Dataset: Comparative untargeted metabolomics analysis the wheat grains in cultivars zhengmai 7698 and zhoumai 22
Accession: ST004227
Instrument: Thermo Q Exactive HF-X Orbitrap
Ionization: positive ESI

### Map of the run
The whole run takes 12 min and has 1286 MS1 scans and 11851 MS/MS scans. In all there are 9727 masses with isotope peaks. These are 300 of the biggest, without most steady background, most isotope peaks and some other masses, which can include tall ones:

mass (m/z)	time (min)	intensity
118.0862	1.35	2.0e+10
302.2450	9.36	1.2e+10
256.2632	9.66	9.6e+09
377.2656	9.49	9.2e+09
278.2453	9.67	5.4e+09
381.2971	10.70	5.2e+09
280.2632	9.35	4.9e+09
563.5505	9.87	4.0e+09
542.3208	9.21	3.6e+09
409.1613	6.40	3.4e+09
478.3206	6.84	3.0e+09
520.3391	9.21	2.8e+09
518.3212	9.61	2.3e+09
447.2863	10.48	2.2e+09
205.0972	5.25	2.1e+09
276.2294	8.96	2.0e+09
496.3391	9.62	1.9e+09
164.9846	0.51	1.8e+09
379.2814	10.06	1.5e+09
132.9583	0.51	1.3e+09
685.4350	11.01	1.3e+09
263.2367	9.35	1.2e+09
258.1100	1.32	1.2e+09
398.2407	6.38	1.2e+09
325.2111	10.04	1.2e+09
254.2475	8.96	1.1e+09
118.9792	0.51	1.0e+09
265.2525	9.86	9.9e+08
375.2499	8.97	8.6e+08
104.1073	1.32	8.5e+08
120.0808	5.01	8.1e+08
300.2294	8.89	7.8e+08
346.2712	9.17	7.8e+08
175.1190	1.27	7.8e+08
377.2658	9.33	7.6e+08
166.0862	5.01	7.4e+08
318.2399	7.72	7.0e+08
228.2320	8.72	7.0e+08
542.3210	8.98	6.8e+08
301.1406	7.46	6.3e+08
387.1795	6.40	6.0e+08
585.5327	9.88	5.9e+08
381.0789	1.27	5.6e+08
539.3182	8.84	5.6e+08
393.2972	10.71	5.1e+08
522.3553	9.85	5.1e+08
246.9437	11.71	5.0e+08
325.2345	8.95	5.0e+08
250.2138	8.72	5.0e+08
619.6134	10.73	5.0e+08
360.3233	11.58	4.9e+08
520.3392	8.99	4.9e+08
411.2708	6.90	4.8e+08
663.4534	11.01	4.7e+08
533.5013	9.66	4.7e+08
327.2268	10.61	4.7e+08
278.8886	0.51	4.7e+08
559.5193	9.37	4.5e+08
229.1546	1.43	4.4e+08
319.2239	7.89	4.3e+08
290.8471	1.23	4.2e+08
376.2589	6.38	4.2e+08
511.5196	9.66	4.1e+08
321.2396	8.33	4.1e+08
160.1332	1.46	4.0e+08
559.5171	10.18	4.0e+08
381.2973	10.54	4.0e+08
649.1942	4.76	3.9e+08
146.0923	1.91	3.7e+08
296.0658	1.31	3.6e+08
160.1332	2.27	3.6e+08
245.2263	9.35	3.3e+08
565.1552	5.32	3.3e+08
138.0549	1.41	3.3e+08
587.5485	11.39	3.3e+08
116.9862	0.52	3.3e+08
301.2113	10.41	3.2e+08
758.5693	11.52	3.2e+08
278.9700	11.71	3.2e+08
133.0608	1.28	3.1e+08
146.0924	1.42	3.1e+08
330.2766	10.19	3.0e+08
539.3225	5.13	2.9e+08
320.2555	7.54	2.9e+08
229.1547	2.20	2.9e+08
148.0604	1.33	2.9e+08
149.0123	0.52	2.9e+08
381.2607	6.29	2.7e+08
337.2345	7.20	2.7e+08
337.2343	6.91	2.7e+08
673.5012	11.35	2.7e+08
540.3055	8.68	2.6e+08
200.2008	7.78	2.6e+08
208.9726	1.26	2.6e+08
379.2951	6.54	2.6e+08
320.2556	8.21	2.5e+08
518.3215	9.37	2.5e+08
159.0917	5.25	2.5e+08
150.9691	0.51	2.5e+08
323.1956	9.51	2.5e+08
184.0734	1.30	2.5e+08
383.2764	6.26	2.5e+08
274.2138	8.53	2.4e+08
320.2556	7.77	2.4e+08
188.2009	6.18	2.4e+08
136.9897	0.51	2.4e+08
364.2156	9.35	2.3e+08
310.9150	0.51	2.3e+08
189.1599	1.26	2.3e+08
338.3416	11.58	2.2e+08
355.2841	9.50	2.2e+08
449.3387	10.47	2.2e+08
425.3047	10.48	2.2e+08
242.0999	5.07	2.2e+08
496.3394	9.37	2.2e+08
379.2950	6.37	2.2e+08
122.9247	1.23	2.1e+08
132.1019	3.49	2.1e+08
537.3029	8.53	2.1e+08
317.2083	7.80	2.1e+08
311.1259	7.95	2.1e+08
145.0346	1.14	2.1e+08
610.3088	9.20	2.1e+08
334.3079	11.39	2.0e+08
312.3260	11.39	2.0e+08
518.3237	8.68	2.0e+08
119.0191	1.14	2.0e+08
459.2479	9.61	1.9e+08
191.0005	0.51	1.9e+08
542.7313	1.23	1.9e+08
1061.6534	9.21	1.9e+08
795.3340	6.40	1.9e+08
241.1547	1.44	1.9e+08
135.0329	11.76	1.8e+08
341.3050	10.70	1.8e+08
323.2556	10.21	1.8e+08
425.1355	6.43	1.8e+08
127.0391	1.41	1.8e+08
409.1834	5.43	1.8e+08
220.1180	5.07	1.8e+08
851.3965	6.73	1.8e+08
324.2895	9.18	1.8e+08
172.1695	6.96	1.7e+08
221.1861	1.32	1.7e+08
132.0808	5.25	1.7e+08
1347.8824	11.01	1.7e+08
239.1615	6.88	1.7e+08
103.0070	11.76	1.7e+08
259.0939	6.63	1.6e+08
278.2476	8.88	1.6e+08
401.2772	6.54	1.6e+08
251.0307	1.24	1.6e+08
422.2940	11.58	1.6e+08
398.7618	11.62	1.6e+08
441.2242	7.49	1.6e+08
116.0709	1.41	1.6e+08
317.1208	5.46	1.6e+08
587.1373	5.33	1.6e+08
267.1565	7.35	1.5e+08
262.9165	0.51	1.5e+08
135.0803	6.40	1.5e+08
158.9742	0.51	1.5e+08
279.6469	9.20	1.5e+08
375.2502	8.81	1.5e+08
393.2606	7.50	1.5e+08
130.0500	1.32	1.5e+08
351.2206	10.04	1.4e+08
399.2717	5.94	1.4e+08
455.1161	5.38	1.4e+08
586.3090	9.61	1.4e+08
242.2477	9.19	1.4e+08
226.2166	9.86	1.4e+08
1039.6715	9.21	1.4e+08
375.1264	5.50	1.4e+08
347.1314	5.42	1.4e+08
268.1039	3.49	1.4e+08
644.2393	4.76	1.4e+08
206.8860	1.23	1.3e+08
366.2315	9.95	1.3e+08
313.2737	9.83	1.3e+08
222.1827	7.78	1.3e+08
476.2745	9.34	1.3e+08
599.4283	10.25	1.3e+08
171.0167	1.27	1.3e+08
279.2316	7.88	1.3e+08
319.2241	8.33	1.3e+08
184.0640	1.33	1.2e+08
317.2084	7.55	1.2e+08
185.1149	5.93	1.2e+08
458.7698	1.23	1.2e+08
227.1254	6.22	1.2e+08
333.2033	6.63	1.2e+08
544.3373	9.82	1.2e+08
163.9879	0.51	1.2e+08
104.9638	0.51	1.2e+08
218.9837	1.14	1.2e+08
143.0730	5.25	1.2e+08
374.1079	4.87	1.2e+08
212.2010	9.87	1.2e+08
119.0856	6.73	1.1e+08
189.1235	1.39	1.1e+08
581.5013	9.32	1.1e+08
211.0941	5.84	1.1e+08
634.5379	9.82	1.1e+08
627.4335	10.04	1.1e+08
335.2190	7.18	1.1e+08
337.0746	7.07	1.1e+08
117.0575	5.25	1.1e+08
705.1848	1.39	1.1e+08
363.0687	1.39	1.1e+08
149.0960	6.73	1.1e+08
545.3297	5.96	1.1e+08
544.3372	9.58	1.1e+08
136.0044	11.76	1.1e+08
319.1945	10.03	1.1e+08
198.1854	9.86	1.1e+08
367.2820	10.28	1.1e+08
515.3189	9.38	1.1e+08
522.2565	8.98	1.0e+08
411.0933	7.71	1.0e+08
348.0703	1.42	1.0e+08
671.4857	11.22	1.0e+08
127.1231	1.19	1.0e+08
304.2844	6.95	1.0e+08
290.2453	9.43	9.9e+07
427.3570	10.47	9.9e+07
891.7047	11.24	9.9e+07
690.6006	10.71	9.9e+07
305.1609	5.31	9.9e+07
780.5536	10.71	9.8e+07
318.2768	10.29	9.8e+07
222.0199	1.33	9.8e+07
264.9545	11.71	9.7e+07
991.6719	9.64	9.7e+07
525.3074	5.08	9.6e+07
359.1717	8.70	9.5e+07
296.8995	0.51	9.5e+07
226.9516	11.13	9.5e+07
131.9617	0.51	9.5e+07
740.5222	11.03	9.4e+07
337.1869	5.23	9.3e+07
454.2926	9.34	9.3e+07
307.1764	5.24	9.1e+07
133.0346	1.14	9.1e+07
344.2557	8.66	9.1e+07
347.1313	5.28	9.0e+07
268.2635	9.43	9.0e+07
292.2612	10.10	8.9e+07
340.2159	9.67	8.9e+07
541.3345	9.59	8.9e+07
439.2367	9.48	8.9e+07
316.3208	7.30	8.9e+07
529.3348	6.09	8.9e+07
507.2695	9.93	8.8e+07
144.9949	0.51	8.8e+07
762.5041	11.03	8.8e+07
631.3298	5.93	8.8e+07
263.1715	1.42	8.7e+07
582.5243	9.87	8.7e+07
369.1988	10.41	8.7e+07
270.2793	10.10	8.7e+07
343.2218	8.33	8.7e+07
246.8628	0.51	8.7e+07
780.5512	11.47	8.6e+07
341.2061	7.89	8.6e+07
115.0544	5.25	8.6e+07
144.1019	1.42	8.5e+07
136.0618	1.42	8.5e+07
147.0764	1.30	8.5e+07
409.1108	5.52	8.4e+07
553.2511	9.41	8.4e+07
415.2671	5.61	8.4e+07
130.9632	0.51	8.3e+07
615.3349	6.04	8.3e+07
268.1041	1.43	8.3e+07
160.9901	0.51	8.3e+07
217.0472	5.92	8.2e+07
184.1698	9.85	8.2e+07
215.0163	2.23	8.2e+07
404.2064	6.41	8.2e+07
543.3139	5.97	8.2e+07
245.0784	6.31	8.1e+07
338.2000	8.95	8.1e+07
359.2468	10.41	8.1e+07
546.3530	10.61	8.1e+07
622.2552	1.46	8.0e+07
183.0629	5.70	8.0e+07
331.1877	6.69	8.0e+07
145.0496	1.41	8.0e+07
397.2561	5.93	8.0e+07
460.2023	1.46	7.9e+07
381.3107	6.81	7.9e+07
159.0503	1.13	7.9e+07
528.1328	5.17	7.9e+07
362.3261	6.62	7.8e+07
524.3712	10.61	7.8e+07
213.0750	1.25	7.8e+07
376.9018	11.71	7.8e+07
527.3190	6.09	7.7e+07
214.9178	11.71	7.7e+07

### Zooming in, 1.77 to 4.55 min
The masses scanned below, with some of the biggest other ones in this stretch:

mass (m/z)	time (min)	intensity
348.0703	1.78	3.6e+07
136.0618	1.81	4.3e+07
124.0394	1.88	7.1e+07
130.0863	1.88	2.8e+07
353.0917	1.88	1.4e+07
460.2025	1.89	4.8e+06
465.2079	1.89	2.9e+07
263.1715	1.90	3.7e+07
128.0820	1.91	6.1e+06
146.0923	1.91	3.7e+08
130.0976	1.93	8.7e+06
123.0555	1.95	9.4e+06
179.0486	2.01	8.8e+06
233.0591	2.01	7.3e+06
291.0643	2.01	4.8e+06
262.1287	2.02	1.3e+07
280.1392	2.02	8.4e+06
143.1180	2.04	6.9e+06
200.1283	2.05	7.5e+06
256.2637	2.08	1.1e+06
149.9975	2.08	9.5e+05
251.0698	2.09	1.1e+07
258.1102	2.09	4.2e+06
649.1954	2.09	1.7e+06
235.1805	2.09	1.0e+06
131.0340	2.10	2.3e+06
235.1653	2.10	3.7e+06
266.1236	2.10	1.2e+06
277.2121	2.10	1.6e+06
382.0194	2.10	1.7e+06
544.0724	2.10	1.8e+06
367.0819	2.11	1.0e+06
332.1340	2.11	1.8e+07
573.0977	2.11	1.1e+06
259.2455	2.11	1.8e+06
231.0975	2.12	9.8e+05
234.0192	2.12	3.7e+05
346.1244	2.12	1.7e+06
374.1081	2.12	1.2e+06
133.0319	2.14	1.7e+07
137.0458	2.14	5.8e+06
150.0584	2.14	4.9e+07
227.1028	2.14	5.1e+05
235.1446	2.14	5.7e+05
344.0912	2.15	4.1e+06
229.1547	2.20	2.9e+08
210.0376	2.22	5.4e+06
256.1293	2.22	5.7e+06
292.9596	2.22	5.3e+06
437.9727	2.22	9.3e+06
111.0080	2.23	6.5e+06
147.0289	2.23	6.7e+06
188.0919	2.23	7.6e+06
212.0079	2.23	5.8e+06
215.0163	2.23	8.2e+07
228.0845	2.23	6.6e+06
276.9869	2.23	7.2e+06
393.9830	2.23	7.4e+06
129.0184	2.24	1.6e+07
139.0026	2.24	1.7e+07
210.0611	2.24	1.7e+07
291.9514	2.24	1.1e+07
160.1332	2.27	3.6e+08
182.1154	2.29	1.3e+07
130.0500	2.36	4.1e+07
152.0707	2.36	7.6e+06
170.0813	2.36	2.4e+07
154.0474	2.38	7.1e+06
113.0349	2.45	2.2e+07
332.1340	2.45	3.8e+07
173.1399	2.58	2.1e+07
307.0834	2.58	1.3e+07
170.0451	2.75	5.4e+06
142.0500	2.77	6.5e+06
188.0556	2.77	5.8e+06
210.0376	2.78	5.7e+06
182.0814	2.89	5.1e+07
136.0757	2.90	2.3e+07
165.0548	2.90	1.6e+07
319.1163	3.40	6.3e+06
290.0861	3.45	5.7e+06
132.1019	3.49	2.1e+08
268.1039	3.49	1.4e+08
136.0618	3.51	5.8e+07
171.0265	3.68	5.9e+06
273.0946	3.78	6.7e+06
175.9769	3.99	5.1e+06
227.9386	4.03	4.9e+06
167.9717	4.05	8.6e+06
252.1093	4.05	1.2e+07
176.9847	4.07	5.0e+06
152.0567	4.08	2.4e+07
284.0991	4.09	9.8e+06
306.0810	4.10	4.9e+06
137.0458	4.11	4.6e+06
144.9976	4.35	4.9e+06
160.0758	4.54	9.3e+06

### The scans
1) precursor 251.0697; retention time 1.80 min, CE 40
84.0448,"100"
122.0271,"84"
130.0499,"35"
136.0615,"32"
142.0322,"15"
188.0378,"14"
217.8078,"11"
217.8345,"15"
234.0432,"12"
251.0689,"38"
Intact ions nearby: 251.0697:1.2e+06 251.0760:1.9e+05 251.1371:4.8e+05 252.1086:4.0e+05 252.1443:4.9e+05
Losses: C5H7NO3 (pyroglutamic acid) to 122.0271. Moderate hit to gamma-Glutamylcysteine, SCC(NC(=O)CCC(N)C(=O)O)C(=O)O; C8H14N2O5S as [M+H]+. The formula is firmer than the structure.

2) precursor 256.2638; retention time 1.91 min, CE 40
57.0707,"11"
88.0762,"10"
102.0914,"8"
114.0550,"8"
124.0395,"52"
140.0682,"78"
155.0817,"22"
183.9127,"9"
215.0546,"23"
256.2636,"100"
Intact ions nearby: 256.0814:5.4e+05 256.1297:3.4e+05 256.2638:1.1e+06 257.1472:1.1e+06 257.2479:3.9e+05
Ion formula probably C16H34NO+. The call may need more than this one scan. Some main peaks are unassigned, so the spectrum may be mixed. The spectrum may be mixed.

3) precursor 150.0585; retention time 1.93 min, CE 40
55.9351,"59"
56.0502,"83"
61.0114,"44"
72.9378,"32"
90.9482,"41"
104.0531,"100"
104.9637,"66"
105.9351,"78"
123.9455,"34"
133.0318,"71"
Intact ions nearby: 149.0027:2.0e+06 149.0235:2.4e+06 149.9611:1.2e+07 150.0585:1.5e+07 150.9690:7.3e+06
Assigned product ions: 133.0318 C5H9O2S+, 104.0531 C4H10NS+, 61.0114 C2H5S+, 56.0502 C3H6N+. Likely Methionine, CSCCC(N)C(=O)O (C5H11NO2S, [M+H]+). Some main peaks are unassigned, so the spectrum may be mixed. The spectrum may be mixed.

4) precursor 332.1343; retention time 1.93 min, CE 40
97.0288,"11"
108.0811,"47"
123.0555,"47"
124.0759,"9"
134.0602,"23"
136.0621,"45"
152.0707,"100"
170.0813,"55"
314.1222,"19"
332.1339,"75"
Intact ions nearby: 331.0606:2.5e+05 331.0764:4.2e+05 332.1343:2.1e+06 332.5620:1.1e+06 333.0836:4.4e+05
Tentatively Pyridoxine + O-Hex, Cc1ncc(COC2OC(CO)C(O)C(O)C2O)c(CO)c1O or a related isomer (C14H21NO8, [M+H]+). Estimated probability 0.64. Class: Pyridines and derivatives.
Ranked candidates for C14H21NO8 [M+H]+:
- 0.23 Pyridoxine + O-Hex, Cc1ncc(COC2OC(CO)C(O)C(O)C2O)c(CO)c1O
- 0.06 Cc1ncc(COCC2OC(O)C(O)C(O)C2O)c(CO)c1O
- 0.04 Cc1ncc(COC2(CO)OC(CO)C(O)C2O)c(CO)c1O
- 0.67 something else

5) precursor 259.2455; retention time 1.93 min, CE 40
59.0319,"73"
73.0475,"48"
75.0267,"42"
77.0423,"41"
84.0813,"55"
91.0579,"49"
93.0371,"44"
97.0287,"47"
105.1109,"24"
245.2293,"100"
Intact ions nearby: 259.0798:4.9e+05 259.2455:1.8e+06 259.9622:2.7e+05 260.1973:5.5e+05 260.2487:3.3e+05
No confident match or formula.

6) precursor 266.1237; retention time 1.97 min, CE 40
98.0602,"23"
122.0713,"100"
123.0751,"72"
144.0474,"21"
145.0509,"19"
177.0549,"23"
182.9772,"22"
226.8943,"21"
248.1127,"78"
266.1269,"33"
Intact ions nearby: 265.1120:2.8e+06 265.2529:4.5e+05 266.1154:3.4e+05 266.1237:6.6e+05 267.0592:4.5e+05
Assigned ions: 248.1127 C10H18NO6+, 177.0549 C10H9O3+, 98.0602 C5H8NO+. C10H20NO7+; most likely C10H19NO7 as [M+H]+. No structure assigned.

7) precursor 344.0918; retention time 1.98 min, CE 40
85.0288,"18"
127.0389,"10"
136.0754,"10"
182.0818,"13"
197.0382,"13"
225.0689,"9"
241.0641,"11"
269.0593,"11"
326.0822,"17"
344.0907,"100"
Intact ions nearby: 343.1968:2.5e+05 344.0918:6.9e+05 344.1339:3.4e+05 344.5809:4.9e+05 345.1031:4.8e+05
Ion formula probably C13H18N3O6S+. This scan alone may not settle the call. Estimated probability 0.71. The spectrum may be mixed.

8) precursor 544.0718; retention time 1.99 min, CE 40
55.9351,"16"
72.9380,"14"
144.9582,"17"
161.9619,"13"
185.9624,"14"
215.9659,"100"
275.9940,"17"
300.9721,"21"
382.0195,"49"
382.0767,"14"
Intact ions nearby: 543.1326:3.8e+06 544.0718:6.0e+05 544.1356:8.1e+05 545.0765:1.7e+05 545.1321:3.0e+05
Reads as inorganic or metal-containing ion. Estimated probability 0.80. The spectrum may be mixed.

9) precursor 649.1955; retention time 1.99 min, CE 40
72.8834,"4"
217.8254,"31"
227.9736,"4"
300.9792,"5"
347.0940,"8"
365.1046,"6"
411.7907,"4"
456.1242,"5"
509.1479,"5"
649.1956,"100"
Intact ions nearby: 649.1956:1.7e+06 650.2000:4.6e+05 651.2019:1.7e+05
Ion formula probably C25H38NaO18+.

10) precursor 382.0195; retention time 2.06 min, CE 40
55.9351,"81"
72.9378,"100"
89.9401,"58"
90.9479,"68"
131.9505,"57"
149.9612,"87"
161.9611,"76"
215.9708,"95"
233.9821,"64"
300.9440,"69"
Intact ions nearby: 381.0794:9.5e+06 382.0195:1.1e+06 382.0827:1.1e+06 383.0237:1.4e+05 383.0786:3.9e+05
Reads as inorganic or metal-containing ion. Estimated probability 0.80. The spectrum may be mixed.

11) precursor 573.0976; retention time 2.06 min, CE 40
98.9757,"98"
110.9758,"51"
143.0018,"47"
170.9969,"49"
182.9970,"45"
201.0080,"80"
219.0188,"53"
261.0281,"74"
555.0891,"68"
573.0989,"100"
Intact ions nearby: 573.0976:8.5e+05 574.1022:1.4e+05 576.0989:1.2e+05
Neutral losses: H2O to 555.0891.

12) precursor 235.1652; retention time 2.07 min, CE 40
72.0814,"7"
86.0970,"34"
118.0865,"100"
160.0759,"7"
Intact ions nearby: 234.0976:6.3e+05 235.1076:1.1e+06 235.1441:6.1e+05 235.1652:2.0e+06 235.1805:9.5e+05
Fragment formulas: 118.0865 C5H12NO2+, 86.0970 C5H12N+. The ion is C10H23N2O4+. Estimated probability 0.99. Class: Carboxylic acids and derivatives.

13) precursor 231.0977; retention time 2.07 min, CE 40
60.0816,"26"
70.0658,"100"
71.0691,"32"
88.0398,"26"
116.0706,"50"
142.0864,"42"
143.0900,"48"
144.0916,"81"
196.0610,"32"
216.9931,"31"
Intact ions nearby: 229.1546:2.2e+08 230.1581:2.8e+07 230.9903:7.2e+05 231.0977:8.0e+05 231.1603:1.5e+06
Tentatively Aspartyl-proline, NC(CC(=O)O)C(=O)N1CCCC1C(=O)O or a related isomer (C9H14N2O5, [M+H]+). The spectrum may be mixed.

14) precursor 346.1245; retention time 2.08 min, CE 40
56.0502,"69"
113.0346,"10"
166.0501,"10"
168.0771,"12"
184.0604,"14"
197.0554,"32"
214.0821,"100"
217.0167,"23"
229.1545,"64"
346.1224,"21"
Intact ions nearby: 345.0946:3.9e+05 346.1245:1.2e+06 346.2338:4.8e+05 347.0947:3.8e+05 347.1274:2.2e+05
Likely 3-(3-amino-3-carboxypropyl)uridine, NC(CCn1c(=O)ccn(C2OC(CO)C(O)C2O)c1=O)C(=O)O (C13H19N3O8, [M+H]+). Estimated probability 0.70. Class: Pyrimidine nucleosides.
Ranked candidates for C13H19N3O8 [M+H]+:
- 0.70 3-(3-amino-3-carboxypropyl)uridine, NC(CCn1c(=O)ccn(C2OC(CO)C(O)C2O)c1=O)C(=O)O
- 0.03 NCCC(C(=O)O)n1c(=O)ccn(C2OC(CO)C(O)C2O)c1=O
- 0.27 something else

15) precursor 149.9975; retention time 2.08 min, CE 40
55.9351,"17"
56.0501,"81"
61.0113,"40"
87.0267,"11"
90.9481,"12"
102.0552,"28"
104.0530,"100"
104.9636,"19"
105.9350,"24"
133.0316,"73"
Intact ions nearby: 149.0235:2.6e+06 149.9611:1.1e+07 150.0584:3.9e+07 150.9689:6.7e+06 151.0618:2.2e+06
Reads as inorganic or metal-containing ion. Estimated probability 0.80. The spectrum may be mixed.

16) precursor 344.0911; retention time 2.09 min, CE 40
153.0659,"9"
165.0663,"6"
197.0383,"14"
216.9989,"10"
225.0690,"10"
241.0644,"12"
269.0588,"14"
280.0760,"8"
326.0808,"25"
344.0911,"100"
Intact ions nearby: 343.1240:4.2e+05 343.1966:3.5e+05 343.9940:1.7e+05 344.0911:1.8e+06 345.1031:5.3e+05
Ion formula probably C13H18N3O6S+. This scan alone may not settle the call. Estimated probability 0.71.

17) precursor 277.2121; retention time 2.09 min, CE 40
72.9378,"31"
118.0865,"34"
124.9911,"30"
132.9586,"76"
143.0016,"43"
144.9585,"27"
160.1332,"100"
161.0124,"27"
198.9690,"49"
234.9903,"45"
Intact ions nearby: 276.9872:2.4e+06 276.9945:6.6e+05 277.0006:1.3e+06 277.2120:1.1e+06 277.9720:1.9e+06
Fragments with one fitting formula: 118.0865 C5H12NO2+. The spectrum may be mixed.

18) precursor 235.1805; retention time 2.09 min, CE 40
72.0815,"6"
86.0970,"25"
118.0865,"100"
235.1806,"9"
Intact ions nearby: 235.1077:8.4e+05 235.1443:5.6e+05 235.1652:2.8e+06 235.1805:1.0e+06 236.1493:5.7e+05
Ion formula probably C14H23N2O+. This scan alone may not settle the call. Some main peaks are unassigned, so the spectrum may be mixed. The spectrum may be mixed.

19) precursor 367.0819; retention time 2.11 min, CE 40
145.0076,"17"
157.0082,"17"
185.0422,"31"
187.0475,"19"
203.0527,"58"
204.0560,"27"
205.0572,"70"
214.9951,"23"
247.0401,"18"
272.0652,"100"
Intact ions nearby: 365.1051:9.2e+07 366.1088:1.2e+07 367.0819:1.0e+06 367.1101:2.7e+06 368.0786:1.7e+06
Not annotated. The spectrum may be mixed.

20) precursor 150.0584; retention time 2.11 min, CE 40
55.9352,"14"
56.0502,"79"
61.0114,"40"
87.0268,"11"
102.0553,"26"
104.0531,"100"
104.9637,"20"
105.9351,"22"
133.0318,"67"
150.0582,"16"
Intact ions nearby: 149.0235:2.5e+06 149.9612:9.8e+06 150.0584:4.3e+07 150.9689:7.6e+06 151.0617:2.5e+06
C5H11NO2S, [M+H]+: Methionine or an isomer (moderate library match). OC(=O)C(N)CCSC

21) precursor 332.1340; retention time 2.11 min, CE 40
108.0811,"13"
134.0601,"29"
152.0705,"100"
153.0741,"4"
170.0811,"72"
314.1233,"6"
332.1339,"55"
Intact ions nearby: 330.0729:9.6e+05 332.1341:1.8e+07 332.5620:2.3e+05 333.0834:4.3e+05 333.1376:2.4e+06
Tentatively Pyridoxine + O-Hex, Cc1ncc(COC2OC(CO)C(O)C(O)C2O)c(CO)c1O or a related isomer (C14H21NO8, [M+H]+). Estimated probability 0.61.
Ranked candidates for C14H21NO8 [M+H]+:
- 0.25 Pyridoxine + O-Hex, Cc1ncc(COC2OC(CO)C(O)C(O)C2O)c(CO)c1O
- 0.75 something else

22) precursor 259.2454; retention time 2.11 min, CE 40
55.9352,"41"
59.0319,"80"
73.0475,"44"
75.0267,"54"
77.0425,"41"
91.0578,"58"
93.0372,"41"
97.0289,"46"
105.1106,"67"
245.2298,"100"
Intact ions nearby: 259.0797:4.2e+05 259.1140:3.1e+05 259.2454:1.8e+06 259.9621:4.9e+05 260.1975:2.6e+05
Unassigned.

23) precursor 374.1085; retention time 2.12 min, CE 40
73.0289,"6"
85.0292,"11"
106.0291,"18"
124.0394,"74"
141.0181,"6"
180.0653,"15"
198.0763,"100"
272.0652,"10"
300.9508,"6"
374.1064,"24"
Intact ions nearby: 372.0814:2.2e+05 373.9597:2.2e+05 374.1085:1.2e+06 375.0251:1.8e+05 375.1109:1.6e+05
Peaks explained: 198.0763 C9H12NO4+, 180.0653 C9H10NO3+, 124.0394 C6H6NO2+, 106.0291 C6H4NO+. The ion is C15H20NO10+. Estimated probability 1.00. Class: Organooxygen compounds.

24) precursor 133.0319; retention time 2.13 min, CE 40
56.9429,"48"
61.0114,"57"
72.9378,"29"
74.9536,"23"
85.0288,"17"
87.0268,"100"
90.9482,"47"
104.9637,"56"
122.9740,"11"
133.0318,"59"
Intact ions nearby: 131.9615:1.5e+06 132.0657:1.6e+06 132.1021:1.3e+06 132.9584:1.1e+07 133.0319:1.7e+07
Elutes with scan 3, and the two masses fit one molecule, C5H11NO2S, as [M+H]+ there and [M+H-NH3]+ here. So this ion is probably C5H9O2S+.

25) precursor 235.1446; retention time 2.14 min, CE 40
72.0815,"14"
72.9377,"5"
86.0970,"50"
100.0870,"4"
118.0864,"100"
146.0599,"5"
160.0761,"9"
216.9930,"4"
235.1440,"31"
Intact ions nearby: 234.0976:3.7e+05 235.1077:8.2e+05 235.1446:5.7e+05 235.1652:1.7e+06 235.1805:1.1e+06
Fragments with one fitting formula: 86.0970 C5H12N+, 72.0815 C4H10N+. Commonly read as 86.0970 (leucine or isoleucine immonium), though other structures fit. The spectrum may be mixed.

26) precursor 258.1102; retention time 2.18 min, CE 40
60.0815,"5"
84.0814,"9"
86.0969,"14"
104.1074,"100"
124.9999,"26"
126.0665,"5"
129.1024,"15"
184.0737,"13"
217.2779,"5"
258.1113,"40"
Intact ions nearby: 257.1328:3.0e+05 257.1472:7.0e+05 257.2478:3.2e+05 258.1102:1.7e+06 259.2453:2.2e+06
Diagnostic: 104.1074 choline. [M+H]+ of C8H20NO6P. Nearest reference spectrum Glycero-3-phosphocholine, C(O)(CO)COP(=O)([O-])OCC[N+](C)(C)C; the fit is partial, so an isomer is as likely. Belongs to Lipids and lipid-like molecules / Glycerophospholipids.

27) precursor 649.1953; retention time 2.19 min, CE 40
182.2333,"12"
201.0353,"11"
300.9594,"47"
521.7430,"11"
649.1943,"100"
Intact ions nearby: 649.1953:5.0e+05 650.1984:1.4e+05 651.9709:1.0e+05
Ion formula probably C25H38NaO18+. This scan alone may not settle the call. Estimated probability 0.83.
Ranked candidates for C25H38O18 [M+Na]+:
- 0.13 COc1cc(O)ccc1OC1OC(COC2OC(COC3OC(CO)C(O)C(O)C3O)C(O)C(O)C2O)C(O)C(O)C1O
- 0.04 COc1cc(OC2OC(COC3OC(COC4OC(CO)C(O)C(O)C4O)C(O)C(O)C3O)C(O)C(O)C2O)ccc1O
- 0.83 something else

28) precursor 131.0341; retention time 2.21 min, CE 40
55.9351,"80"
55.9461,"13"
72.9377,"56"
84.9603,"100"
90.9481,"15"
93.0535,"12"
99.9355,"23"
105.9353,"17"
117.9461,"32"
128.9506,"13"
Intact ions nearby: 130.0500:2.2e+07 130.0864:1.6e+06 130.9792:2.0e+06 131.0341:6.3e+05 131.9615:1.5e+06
Reads as inorganic or metal-containing ion. Estimated probability 0.80. The spectrum may be mixed.

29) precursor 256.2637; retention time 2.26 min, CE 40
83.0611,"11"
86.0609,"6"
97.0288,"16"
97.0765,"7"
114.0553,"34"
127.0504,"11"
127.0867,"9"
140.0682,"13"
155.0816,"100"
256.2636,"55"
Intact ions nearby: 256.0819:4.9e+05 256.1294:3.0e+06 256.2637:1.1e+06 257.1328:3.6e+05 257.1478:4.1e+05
Ion formula probably C16H34NO+. This scan alone may not settle the call. Some main peaks are unassigned, so the spectrum may be mixed. The spectrum may be mixed.

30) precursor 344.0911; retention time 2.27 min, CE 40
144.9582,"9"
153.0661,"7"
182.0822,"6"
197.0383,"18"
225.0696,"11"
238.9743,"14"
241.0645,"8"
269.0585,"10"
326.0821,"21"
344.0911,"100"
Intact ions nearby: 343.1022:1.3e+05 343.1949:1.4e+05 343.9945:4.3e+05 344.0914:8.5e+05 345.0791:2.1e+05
Ion formula probably C13H18N3O6S+. This scan alone may not settle the call. Estimated probability 0.71.

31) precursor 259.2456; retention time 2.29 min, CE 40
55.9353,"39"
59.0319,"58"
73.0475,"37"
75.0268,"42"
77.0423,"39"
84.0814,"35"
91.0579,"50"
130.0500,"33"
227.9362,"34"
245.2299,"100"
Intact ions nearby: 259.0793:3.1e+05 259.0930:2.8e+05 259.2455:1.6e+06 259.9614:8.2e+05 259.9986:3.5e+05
Unknown. The spectrum may be mixed.

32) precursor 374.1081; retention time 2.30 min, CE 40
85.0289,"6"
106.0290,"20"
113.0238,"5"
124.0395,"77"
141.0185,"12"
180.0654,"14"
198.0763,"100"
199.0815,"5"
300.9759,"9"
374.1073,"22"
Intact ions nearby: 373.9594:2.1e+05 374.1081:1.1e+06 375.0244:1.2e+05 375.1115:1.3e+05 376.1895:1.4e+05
Assigned product ions: 198.0763 C9H12NO4+, 180.0654 C9H10NO3+, 141.0185 C6H5O4+, 124.0395 C6H6NO2+, 106.0290 C6H4NO+, 85.0289 C4H5O2+. The ion is C15H20NO10+. Estimated probability 1.00. Class: Organooxygen compounds.

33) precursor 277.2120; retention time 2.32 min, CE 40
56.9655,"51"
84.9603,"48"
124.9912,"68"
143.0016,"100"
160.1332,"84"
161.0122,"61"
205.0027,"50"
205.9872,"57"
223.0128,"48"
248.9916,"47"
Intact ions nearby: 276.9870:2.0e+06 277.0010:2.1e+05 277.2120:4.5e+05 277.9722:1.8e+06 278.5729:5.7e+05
No annotation. The spectrum may be mixed.

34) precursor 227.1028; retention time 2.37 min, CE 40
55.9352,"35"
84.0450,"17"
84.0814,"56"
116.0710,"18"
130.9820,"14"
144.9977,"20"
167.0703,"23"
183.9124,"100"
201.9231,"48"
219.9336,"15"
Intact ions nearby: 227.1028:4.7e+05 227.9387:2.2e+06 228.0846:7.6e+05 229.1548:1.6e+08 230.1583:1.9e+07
Ion formula probably C10H15N2O4+. The call may need more than this one scan. Some main peaks are unassigned, so the spectrum may be mixed. The spectrum may be mixed.

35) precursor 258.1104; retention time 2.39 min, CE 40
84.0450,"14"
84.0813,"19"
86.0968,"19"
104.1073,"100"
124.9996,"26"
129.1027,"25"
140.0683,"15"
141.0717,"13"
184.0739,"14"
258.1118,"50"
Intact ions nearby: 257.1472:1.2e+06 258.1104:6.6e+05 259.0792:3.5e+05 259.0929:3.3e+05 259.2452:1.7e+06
The ion is C8H21NO6P+. This scan alone may not settle the call. Estimated probability 0.96.

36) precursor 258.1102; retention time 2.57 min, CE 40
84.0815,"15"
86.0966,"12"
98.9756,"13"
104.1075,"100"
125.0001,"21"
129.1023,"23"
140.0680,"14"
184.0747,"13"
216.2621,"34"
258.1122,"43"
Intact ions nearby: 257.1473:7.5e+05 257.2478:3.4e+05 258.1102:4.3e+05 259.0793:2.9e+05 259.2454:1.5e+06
Fragment formulas: 184.0747 C5H15NO4P+, 125.0001 C2H6O4P+, 104.1075 C5H14NO+, 84.0815 C5H10N+. The ion is C8H21NO6P+. Estimated probability 0.95. Class: Glycerophospholipids.

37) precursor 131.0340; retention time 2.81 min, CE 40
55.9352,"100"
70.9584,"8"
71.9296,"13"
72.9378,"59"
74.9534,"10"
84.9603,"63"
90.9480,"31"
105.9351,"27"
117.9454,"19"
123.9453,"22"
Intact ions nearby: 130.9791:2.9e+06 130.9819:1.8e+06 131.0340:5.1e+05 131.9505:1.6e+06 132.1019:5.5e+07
Reads as inorganic or metal-containing ion. Estimated probability 0.80. The spectrum may be mixed.

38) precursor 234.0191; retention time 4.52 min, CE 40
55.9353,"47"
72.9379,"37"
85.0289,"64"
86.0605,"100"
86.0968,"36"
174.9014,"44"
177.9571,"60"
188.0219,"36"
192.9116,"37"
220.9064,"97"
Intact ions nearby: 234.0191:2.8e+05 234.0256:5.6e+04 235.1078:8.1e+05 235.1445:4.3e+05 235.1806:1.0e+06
Reads as inorganic or metal-containing ion. Estimated probability 0.80. The spectrum may be mixed.

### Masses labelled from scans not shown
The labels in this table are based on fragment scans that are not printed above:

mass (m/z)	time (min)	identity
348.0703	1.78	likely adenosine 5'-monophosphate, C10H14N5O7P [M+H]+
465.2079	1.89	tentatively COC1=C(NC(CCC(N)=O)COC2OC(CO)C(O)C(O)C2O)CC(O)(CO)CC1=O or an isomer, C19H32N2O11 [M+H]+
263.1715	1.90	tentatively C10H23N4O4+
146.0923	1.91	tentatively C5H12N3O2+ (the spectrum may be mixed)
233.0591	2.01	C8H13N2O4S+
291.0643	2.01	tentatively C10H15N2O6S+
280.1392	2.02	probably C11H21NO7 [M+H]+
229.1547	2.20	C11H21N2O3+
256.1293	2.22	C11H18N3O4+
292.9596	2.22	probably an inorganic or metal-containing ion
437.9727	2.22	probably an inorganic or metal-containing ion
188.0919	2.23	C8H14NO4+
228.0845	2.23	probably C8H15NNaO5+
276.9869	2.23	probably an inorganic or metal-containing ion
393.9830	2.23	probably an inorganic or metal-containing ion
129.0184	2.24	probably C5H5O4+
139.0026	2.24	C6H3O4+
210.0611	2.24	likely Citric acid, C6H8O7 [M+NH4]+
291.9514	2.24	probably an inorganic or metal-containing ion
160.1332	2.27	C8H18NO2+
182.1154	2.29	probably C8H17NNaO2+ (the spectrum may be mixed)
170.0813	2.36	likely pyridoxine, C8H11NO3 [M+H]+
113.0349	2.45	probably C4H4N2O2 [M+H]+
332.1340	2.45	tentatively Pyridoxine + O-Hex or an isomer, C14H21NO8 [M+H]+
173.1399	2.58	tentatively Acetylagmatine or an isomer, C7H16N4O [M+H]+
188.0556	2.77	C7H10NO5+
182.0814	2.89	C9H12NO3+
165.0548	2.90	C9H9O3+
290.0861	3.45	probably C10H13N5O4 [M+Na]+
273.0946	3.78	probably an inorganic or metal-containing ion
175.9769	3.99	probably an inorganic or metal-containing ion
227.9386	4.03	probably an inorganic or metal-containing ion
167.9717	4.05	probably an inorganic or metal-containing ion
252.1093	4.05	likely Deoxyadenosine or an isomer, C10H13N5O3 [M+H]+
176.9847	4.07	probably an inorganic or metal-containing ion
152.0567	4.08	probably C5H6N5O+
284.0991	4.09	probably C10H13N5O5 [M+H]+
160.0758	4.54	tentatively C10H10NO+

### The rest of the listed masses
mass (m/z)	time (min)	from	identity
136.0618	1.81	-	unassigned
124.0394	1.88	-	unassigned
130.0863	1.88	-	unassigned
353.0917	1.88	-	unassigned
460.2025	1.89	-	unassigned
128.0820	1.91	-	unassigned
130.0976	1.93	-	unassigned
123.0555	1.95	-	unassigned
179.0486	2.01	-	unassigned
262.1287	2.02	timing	probably [M+H-H2O]+ of the molecule that gives 280.1392 (C11H21NO7)
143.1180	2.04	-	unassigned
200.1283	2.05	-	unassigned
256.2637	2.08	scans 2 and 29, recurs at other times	tentatively C16H34NO+ (the spectrum may be mixed) (perhaps background, or a peak's tail)
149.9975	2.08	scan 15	probably an inorganic or metal-containing ion
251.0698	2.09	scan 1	tentatively gamma-Glutamylcysteine or an isomer, C8H14N2O5S [M+H]+
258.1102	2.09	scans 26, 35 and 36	tentatively Glycero-3-phosphocholine or an isomer, C8H20NO6P [M+H]+
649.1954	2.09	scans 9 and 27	tentatively C25H38NaO18+
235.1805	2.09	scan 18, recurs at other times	tentatively C14H23N2O+ (the spectrum may be mixed) (perhaps background, or a peak's tail)
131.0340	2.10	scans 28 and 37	probably an inorganic or metal-containing ion
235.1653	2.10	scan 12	C10H23N2O4+
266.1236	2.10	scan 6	probably C10H19NO7 [M+H]+
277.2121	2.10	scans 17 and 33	unassigned
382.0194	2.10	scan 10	probably an inorganic or metal-containing ion
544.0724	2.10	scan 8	probably an inorganic or metal-containing ion
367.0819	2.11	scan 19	unassigned
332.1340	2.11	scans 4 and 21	tentatively Pyridoxine + O-Hex or an isomer, C14H21NO8 [M+H]+
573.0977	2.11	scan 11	unassigned
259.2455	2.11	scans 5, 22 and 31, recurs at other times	unassigned (perhaps background, or a peak's tail)
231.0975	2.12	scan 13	tentatively Aspartyl-proline or an isomer, C9H14N2O5 [M+H]+ (the spectrum may be mixed)
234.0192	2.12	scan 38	probably an inorganic or metal-containing ion
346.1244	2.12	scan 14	likely 3-(3-amino-3-carboxypropyl)uridine, C13H19N3O8 [M+H]+
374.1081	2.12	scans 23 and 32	C15H20NO10+
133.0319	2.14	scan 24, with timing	probably [M+H-NH3]+ of the molecule that gives 150.0584 (likely Methionine)
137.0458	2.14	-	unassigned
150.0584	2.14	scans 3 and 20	likely Methionine, C5H11NO2S [M+H]+ (the spectrum may be mixed)
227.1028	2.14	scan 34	tentatively C10H15N2O4+ (the spectrum may be mixed)
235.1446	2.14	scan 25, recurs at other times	unassigned (perhaps background, or a peak's tail)
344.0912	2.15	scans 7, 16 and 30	tentatively C13H18N3O6S+ (the spectrum may be mixed)
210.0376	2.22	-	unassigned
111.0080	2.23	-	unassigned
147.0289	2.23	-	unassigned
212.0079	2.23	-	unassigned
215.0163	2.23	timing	probably [M+Na]+ of the molecule that gives 210.0611 (likely Citric acid)
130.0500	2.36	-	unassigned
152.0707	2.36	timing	probably [M+H-H2O]+ of the molecule that gives 170.0813 (likely pyridoxine)
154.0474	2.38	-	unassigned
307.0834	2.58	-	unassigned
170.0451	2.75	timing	probably [M+H-H2O]+ of the molecule that gives 188.0556 (C7H9NO5)
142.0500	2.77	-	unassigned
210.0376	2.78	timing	probably [M+Na]+ of the molecule that gives 188.0556 (C7H9NO5)
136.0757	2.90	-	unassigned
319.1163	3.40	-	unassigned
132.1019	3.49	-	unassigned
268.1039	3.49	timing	probably [M+H]+ of the molecule that gives 290.0861 (C10H13N5O4)
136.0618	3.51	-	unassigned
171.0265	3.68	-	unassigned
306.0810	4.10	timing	probably [M+Na]+ of the molecule that gives 284.0991 (C10H13N5O5)
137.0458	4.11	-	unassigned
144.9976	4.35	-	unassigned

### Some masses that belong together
- At 2.02 min, 2 masses probably come from one molecule, C11H21NO7: 280.1392 [M+H]+ and 262.1287 [M+H-H2O]+.
- At 2.14 min, 2 masses probably come from one molecule, likely Methionine (C5H11NO2S): 150.0584 [M+H]+ and 133.0319 [M+H-NH3]+.
- At 2.24 min, 2 masses probably come from one molecule, likely Citric acid (C6H8O7): 210.0611 [M+NH4]+ and 215.0163 [M+Na]+.
- At 2.36 min, 2 masses probably come from one molecule, likely pyridoxine (C8H11NO3): 170.0813 [M+H]+ and 152.0707 [M+H-H2O]+.
- At 2.77 min, 3 masses probably come from one molecule, C7H9NO5: 188.0556 [M+H]+, 210.0376 [M+Na]+ and 170.0451 [M+H-H2O]+.
- At 3.45 min, 2 masses probably come from one molecule, C10H13N5O4: 290.0861 [M+Na]+ and 268.1039 [M+H]+.
- At 4.09 min, 2 masses probably come from one molecule, C10H13N5O5: 284.0991 [M+H]+ and 306.0810 [M+Na]+.